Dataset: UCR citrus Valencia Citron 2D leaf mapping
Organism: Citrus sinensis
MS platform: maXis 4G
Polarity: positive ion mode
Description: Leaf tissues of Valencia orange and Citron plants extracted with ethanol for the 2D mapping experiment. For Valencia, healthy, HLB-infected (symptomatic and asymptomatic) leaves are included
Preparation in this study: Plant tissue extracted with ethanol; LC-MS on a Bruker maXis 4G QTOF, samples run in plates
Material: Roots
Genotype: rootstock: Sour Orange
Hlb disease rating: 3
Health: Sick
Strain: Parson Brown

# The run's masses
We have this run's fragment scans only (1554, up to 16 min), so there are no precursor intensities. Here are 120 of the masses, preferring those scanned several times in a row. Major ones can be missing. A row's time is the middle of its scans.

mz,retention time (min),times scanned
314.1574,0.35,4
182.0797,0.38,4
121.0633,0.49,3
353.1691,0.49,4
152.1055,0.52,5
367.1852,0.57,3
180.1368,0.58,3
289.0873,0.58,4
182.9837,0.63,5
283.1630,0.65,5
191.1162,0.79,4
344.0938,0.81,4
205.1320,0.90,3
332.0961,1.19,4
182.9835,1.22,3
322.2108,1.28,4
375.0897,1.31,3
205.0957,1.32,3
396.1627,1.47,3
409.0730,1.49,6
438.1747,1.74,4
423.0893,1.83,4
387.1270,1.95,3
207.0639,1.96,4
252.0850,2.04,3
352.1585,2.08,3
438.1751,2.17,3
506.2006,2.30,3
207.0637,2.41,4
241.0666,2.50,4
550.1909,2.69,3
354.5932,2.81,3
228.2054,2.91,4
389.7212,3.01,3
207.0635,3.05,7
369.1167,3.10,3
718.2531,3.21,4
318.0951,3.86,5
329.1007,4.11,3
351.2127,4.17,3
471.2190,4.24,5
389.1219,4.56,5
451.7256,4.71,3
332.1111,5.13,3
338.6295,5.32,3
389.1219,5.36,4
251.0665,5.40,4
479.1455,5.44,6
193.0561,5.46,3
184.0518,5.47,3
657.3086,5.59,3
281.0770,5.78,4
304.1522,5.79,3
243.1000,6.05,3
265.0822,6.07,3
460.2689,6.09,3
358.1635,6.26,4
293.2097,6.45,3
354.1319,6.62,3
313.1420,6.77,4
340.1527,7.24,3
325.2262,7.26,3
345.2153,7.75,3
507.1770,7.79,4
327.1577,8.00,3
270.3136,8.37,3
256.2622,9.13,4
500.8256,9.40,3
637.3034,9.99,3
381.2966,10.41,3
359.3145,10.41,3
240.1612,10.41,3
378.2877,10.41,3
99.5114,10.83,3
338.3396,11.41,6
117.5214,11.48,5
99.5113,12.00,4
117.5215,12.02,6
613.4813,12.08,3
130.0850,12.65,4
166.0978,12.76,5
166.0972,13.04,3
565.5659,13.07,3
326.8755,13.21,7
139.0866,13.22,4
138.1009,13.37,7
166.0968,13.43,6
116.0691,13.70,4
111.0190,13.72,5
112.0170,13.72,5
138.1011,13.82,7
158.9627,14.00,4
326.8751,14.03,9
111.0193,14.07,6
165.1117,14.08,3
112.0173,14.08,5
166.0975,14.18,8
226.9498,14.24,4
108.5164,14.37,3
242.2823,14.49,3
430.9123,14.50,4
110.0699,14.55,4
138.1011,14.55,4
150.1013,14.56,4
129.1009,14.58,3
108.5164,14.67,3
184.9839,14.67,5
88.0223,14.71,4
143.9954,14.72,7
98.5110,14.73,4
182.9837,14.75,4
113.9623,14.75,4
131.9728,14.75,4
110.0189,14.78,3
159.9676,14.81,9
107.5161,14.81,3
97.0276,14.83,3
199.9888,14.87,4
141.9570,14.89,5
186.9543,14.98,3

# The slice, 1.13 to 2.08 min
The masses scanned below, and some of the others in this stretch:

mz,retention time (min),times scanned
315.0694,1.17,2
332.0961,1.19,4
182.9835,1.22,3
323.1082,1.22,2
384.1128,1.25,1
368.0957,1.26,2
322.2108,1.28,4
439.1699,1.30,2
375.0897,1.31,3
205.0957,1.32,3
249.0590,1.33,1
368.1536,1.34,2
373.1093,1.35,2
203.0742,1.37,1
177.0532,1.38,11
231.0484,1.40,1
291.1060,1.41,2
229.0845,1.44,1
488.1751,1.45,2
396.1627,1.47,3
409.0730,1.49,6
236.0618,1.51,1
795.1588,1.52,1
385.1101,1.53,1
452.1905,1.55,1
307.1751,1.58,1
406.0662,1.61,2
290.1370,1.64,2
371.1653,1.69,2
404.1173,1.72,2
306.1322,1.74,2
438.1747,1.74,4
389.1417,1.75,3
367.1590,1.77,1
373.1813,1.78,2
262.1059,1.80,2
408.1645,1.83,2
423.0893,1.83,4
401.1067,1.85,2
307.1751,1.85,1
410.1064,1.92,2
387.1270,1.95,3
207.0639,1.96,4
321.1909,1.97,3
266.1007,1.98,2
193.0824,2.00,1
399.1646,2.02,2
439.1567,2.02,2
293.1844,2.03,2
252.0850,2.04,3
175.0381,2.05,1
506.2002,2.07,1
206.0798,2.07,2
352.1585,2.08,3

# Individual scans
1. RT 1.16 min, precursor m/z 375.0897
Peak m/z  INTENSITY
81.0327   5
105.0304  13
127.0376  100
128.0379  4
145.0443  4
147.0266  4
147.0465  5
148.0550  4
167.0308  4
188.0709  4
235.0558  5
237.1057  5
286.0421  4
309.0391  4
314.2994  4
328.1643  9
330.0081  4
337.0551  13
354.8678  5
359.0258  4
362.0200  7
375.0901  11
C15H19O11+; most likely C15H18O11 as [M+H]+. No structure assigned. This scan alone may not settle the call. (p = 0.76).
Assigned peaks: 81.0327 C5H5O+; 127.0376 C6H7O3+; 235.0558 C12H11O5+; 375.0901 precursor

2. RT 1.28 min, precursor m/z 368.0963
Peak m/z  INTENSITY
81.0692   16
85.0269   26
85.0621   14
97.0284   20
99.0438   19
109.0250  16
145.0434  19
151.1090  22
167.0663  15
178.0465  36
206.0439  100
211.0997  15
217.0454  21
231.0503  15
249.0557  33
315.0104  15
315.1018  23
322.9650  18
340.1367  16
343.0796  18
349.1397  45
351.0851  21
The ion is C16H18NO9+. This scan alone may not settle the call.

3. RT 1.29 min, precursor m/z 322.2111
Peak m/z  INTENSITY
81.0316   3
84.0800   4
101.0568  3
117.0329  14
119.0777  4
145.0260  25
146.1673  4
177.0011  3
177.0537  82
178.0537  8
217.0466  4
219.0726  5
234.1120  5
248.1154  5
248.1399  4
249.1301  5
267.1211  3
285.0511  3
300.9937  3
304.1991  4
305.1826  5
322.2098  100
C17H28N3O3+; most likely C17H27N3O3 as [M+H]+. No structure assigned. (p = 0.75).
Assigned peaks: 84.0800 C5H10N+; 117.0329 C8H5O+; 177.0537 C10H9O3+; 234.1120 C13H16NO3+; 304.1991 C17H26N3O2+; 305.1826 C17H25N2O3+; 322.2098 precursor
Possible structures for C17H27N3O3 [M+H]+ (probability): COc1cc(C=CC(=O)NCCCCNCCCN)ccc1O 0.26; COc1cc(C=CC(=O)NCCCNCCCCN)ccc1O (in silico) 0.08; COc1ccc(C=CC(=O)NCCCCNCCCN)cc1O (in silico) 0.03; other 0.63

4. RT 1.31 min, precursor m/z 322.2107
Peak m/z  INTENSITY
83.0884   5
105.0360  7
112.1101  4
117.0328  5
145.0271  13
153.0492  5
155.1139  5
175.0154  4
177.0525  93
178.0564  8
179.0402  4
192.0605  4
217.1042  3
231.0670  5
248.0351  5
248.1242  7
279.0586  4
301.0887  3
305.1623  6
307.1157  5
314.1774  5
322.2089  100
C17H28N3O3+; most likely C17H27N3O3 as [M+H]+. No structure assigned. This scan alone may not settle the call. (p = 0.90).
Assigned peaks: 112.1101 C7H14N+; 117.0328 C8H5O+; 145.0271 C9H5O2+; 177.0525 C10H9O3+; 248.1242 C14H18NO3+; 322.2089 precursor
Possible structures for C17H27N3O3 [M+H]+ (probability): COc1cc(C=CC(=O)NCCCCNCCCN)ccc1O 0.17; COc1cc(C=CC(=O)NCCCNCCCCN)ccc1O (in silico) 0.10; other 0.73

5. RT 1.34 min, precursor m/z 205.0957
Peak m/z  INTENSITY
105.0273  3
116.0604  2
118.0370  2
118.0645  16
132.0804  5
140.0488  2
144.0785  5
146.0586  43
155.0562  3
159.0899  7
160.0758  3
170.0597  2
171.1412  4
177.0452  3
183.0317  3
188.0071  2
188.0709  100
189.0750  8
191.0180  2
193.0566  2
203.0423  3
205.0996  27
The ion is C11H13N2O2+. This scan alone may not settle the call.

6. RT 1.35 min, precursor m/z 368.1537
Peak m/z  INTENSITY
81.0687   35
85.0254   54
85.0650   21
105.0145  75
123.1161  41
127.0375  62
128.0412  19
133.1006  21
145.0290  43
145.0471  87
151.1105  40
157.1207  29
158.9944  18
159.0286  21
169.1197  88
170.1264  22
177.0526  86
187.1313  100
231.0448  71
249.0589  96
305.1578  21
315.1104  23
The ion is C14H26NO10+. This scan alone may not settle the call. (p = 0.98).
Assigned peaks: 81.0687 C6H9+; 85.0650 C5H9O+; 123.1161 C9H15+; 127.0375 C6H7O3+; 133.1006 C10H13+; 145.0471 C6H9O4+; 151.1105 C10H15O+; 157.1207 C9H17O2+; 159.0286 C6H7O5+; 169.1197 C10H17O2+; 177.0526 C10H9O3+; 187.1313 C10H19O3+; 249.0589 C9H13O8+

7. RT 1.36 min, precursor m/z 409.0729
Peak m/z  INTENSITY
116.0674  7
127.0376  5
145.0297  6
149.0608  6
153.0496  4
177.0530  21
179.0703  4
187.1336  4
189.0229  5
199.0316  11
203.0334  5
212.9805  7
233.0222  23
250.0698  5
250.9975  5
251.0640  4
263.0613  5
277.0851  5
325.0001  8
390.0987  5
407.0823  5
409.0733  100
The ion is C16H18NaO11+. This scan alone may not settle the call.

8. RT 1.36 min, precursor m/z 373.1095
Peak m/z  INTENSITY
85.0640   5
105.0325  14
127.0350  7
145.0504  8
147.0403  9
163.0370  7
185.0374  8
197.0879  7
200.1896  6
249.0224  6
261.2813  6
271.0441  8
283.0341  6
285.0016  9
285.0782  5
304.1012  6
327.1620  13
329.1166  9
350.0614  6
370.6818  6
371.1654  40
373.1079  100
Tentative composition C14H22NaO10+. This scan alone may not settle the call.

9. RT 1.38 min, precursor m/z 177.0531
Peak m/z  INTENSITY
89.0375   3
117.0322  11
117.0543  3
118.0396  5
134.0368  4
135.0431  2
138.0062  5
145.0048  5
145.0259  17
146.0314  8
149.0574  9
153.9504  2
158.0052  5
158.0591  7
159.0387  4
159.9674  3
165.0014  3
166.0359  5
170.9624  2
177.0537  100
The ion is C10H9O3+. This scan alone may not settle the call.

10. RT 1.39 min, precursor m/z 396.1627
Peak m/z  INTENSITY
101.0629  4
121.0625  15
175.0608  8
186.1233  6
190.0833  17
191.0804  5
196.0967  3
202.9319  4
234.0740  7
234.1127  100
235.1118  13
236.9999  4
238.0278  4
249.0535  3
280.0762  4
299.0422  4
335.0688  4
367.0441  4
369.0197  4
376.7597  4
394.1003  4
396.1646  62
The ion is C19H26NO8+. This scan alone may not settle the call.

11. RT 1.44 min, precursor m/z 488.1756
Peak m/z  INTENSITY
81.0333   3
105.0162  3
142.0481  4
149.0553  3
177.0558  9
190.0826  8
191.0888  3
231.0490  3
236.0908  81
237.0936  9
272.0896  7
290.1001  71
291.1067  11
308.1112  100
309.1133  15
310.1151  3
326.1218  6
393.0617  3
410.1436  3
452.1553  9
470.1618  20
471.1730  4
C21H30NO12+; most likely C21H29NO12 as [M+H]+. No structure assigned. (p = 0.84).
Assigned peaks: 142.0481 C6H8NO3+; 236.0908 C12H14NO4+; 290.1001 C15H16NO5+; 291.1067 C12H19O8+; 308.1112 C15H18NO6+; 326.1218 C15H20NO7+; 470.1618 C21H28NO11+

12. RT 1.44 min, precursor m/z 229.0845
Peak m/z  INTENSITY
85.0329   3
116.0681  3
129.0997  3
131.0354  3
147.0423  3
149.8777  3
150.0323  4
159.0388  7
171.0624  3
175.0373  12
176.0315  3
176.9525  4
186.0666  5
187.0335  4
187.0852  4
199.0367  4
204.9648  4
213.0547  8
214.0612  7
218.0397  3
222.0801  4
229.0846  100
Tentative composition C14H13O3+.

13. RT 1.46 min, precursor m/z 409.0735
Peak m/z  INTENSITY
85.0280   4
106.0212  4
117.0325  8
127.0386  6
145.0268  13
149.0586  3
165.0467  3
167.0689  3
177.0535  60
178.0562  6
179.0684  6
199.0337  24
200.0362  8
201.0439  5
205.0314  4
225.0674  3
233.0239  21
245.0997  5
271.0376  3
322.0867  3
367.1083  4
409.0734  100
Tentative composition C16H18NaO11+. (p = 0.61).
Assigned peaks: 85.0280 C4H5O2+; 117.0325 C8H5O+; 127.0386 C6H7O3+; 145.0268 C9H5O2+; 149.0586 C9H9O2+; 167.0689 C9H11O3+; 177.0535 C10H9O3+; 179.0684 C10H11O3+; 199.0337 C10H8NaO3+; 233.0239 C6H10NaO8+; 271.0376 C9H12NaO8+; 409.0734 precursor
Possible structures for C16H18O11 [M+Na]+ (probability): O-Feruloylgalactaric acid, COc1cc(C=CC(=O)OC(C(=O)O)C(O)C(O)C(O)C(=O)O)ccc1O 0.14; other 0.86

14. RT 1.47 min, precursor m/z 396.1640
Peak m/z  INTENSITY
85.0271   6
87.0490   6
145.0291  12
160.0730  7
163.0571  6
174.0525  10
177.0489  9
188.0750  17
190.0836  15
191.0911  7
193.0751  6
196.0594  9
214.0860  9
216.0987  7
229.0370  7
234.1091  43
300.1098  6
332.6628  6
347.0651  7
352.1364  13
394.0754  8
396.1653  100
C19H26NO8+; most likely C19H25NO8 as [M+H]+. No structure assigned. This scan alone may not settle the call. (p = 0.84).
Assigned peaks: 85.0271 C4H5O2+; 160.0730 C10H10NO+; 163.0571 C6H11O5+; 174.0525 C10H8NO2+; 190.0836 C11H12NO2+; 191.0911 C8H15O5+; 196.0594 C9H10NO4+; 214.0860 C13H12NO2+; 216.0987 C13H14NO2+; 234.1091 C13H16NO3+; 352.1364 C17H22NO7+; 396.1653 precursor
Possible structures for C19H25NO8 [M+H]+ (probability): CC(O)Cc1cc(=O)c2cc(OC3OC(CO)C(O)C(O)C3O)ccc2n1C (in silico) 0.10; other 0.90

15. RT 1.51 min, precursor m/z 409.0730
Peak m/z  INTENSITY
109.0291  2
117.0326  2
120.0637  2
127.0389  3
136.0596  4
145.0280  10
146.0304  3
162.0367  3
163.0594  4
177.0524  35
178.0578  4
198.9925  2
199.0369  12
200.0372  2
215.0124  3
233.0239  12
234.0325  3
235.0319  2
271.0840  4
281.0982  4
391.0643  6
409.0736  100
Tentative composition C16H18NaO11+. (p = 0.59).
Assigned peaks: 117.0326 C8H5O+; 127.0389 C6H7O3+; 145.0280 C9H5O2+; 163.0594 C6H11O5+; 177.0524 C10H9O3+; 199.0369 C12H7O3+; 233.0239 C6H10NaO8+; 409.0736 precursor
Possible structures for C16H18O11 [M+Na]+ (probability): O-Feruloylgalactaric acid, COc1cc(C=CC(=O)OC(C(=O)O)C(O)C(O)C(O)C(=O)O)ccc1O 0.15; other 0.85

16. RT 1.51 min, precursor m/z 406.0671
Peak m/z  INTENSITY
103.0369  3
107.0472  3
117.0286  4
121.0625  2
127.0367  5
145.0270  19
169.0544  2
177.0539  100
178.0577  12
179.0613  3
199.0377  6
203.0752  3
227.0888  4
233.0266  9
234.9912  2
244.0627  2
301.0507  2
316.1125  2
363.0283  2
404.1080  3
Ranked ion formulas (unconfirmed): C15H15F3N3O5S+ 0.14. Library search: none.

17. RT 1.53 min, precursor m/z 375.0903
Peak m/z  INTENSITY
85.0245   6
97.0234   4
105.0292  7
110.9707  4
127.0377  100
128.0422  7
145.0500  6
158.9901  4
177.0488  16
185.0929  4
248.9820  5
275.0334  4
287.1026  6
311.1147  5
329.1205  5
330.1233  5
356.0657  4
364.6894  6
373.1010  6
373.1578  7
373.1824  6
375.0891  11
Tentative composition C15H19O11+. (p = 0.53).
Assigned peaks: 127.0377 C6H7O3+; 185.0929 C13H13O+; 375.0891 precursor

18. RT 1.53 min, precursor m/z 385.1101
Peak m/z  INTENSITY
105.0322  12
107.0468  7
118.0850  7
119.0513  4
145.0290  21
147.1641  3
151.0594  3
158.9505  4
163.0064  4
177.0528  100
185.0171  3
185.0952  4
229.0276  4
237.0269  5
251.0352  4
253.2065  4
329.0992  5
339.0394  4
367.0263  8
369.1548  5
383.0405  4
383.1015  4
Tentative composition C17H21O10+. This scan alone may not settle the call. (p = 0.78).
Assigned peaks: 105.0322 C7H5O+; 107.0468 C7H7O+; 177.0528 C10H9O3+

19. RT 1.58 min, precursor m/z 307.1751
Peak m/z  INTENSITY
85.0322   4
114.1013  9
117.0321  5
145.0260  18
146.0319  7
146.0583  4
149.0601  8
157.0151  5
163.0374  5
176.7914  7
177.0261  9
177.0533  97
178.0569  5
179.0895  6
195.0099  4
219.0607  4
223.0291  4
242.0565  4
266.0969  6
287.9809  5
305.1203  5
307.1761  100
Tentatively Feruloyl agmatine, COc1cc(C=CC(=O)NCCCCNC(=N)N)ccc1O (C15H22N4O3, [M+H]+). (p = 0.52). Likely class: Cinnamic acids and derivatives.
Assigned peaks: 114.1013 C5H12N3+; 117.0321 C8H5O+; 146.0583 C9H8NO+; 163.0374 C9H7O3+; 177.0533 C10H9O3+; 179.0895 C8H11N4O+; 307.1761 precursor
Possible structures for C15H22N4O3 [M+H]+ (probability): Feruloyl agmatine, COc1cc(C=CC(=O)NCCCCNC(=N)N)ccc1O 0.52; other 0.48

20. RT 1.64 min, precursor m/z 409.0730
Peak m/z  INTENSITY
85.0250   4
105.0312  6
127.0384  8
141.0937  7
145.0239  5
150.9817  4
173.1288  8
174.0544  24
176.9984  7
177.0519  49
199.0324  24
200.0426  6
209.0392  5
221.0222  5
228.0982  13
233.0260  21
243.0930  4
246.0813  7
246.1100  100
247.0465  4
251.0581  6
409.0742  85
Tentative composition C16H18NaO11+. This scan alone may not settle the call.

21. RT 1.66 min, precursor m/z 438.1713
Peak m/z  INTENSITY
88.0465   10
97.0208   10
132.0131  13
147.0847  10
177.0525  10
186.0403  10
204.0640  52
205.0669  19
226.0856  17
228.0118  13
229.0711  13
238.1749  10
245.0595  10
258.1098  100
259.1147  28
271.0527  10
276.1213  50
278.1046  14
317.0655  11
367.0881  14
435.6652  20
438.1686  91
C21H28NO9+; most likely C21H27NO9 as [M+H]+. No structure assigned. This scan alone may not settle the call. (p = 0.72).
Assigned peaks: 177.0525 C10H9O3+; 204.0640 C11H10NO3+; 226.0856 C14H12NO2+; 228.0118 C8H6NO7+; 258.1098 C15H16NO3+; 276.1213 C15H18NO4+; 438.1686 precursor

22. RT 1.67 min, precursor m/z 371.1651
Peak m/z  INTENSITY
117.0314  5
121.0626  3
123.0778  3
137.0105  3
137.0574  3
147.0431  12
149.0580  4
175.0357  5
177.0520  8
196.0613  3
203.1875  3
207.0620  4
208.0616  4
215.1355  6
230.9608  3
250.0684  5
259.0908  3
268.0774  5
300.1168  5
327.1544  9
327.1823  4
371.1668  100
No formula scored well. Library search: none.

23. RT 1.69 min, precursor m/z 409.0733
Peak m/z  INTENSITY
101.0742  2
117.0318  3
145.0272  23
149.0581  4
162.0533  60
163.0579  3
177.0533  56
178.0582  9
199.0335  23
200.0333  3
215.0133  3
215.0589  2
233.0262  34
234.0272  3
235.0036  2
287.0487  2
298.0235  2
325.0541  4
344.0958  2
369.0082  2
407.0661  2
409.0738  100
The ion is C16H18NaO11+. (p = 0.98).
Assigned peaks: 117.0318 C8H5O+; 145.0272 C9H5O2+; 149.0581 C9H9O2+; 177.0533 C10H9O3+; 199.0335 C10H8NaO3+; 215.0133 C6H8NaO7+; 325.0541 C14H13O9+; 409.0738 precursor

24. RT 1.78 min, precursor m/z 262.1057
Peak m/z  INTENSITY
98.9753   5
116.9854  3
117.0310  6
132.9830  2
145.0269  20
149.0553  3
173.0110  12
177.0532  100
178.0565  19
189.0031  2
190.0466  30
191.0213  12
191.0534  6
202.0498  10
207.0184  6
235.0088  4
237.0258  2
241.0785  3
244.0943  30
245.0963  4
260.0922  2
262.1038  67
Precursor loses H2O to 244.0943. Ranked ion formulas (unconfirmed): C14H16NO4+ 0.89. Top candidate: [M+H]+ of C14H15NO4. If C14H16NO4+: fragment formulas: 244.0943 C14H14NO3+, 202.0498 C11H8NO3+, 190.0466 C10H8NO3+, 177.0532 C10H9O3+, 145.0269 C9H5O2+, 117.0310 C8H5O+. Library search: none.

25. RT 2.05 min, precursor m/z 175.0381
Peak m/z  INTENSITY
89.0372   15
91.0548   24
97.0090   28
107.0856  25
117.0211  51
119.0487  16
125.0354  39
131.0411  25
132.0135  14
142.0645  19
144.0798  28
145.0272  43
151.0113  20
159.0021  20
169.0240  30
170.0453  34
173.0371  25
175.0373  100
Tentative composition C10H7O3+. May be an in-source fragment.

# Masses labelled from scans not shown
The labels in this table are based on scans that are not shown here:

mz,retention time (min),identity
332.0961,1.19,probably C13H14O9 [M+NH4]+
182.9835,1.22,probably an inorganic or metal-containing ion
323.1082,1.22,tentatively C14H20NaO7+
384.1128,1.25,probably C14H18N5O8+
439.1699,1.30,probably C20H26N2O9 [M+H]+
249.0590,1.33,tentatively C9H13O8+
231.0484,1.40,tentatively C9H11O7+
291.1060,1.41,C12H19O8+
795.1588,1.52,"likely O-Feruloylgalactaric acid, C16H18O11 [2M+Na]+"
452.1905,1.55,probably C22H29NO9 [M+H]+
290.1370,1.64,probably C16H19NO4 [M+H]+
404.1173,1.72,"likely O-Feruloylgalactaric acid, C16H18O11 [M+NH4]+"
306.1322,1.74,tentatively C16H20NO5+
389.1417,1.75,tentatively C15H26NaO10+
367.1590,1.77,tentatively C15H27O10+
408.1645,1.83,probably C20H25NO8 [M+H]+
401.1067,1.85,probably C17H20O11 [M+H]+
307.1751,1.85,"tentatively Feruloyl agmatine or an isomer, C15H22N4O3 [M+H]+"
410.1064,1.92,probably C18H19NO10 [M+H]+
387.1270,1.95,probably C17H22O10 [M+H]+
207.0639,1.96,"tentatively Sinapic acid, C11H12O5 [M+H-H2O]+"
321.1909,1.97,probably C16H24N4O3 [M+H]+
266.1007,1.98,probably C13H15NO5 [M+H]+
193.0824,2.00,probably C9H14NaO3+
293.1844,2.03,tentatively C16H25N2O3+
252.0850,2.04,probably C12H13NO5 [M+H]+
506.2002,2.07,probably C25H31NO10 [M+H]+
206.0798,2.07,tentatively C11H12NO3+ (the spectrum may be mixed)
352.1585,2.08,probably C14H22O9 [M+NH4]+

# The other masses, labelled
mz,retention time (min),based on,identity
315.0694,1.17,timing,probably [M+H]+ of the molecule that gives 332.0961 (C13H14O9)
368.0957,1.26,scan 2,probably C16H18NO9+
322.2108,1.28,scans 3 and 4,probably C17H27N3O3 [M+H]+
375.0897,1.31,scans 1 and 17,probably C15H18O11 [M+H]+
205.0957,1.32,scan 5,probably C11H13N2O2+
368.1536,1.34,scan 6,probably C14H26NO10+
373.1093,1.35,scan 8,tentatively C14H22NaO10+
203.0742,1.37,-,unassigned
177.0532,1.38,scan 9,probably C10H9O3+
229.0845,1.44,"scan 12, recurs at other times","tentatively C14H13O3+ (perhaps background, or a peak's tail)"
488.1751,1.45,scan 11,probably C21H29NO12 [M+H]+
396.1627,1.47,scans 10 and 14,probably C19H25NO8 [M+H]+
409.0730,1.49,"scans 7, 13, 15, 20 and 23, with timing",probably [M+Na]+ of the molecule that gives 795.1588 (likely O-Feruloylgalactaric acid)
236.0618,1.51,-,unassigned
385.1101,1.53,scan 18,tentatively C17H21O10+
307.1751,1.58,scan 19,"tentatively Feruloyl agmatine, C15H22N4O3 [M+H]+"
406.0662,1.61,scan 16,unassigned
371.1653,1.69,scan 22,unassigned
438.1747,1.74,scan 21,probably C21H27NO9 [M+H]+
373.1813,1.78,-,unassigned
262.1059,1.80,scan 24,unassigned
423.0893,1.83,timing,probably [M+Na]+ of the molecule that gives 401.1067 (C17H20O11)
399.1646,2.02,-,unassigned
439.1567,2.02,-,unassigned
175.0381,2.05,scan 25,tentatively C10H7O3+

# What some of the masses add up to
- At 1.19 min, 2 masses probably come from one molecule, C13H14O9: 332.0961 [M+NH4]+ and 315.0694 [M+H]+.
- At 1.52 min, 2 masses probably come from one molecule, likely O-Feruloylgalactaric acid (C16H18O11): 795.1588 [2M+Na]+ and 409.0730 [M+Na]+.
- At 1.85 min, 2 masses probably come from one molecule, C17H20O11: 401.1067 [M+H]+ and 423.0893 [M+Na]+.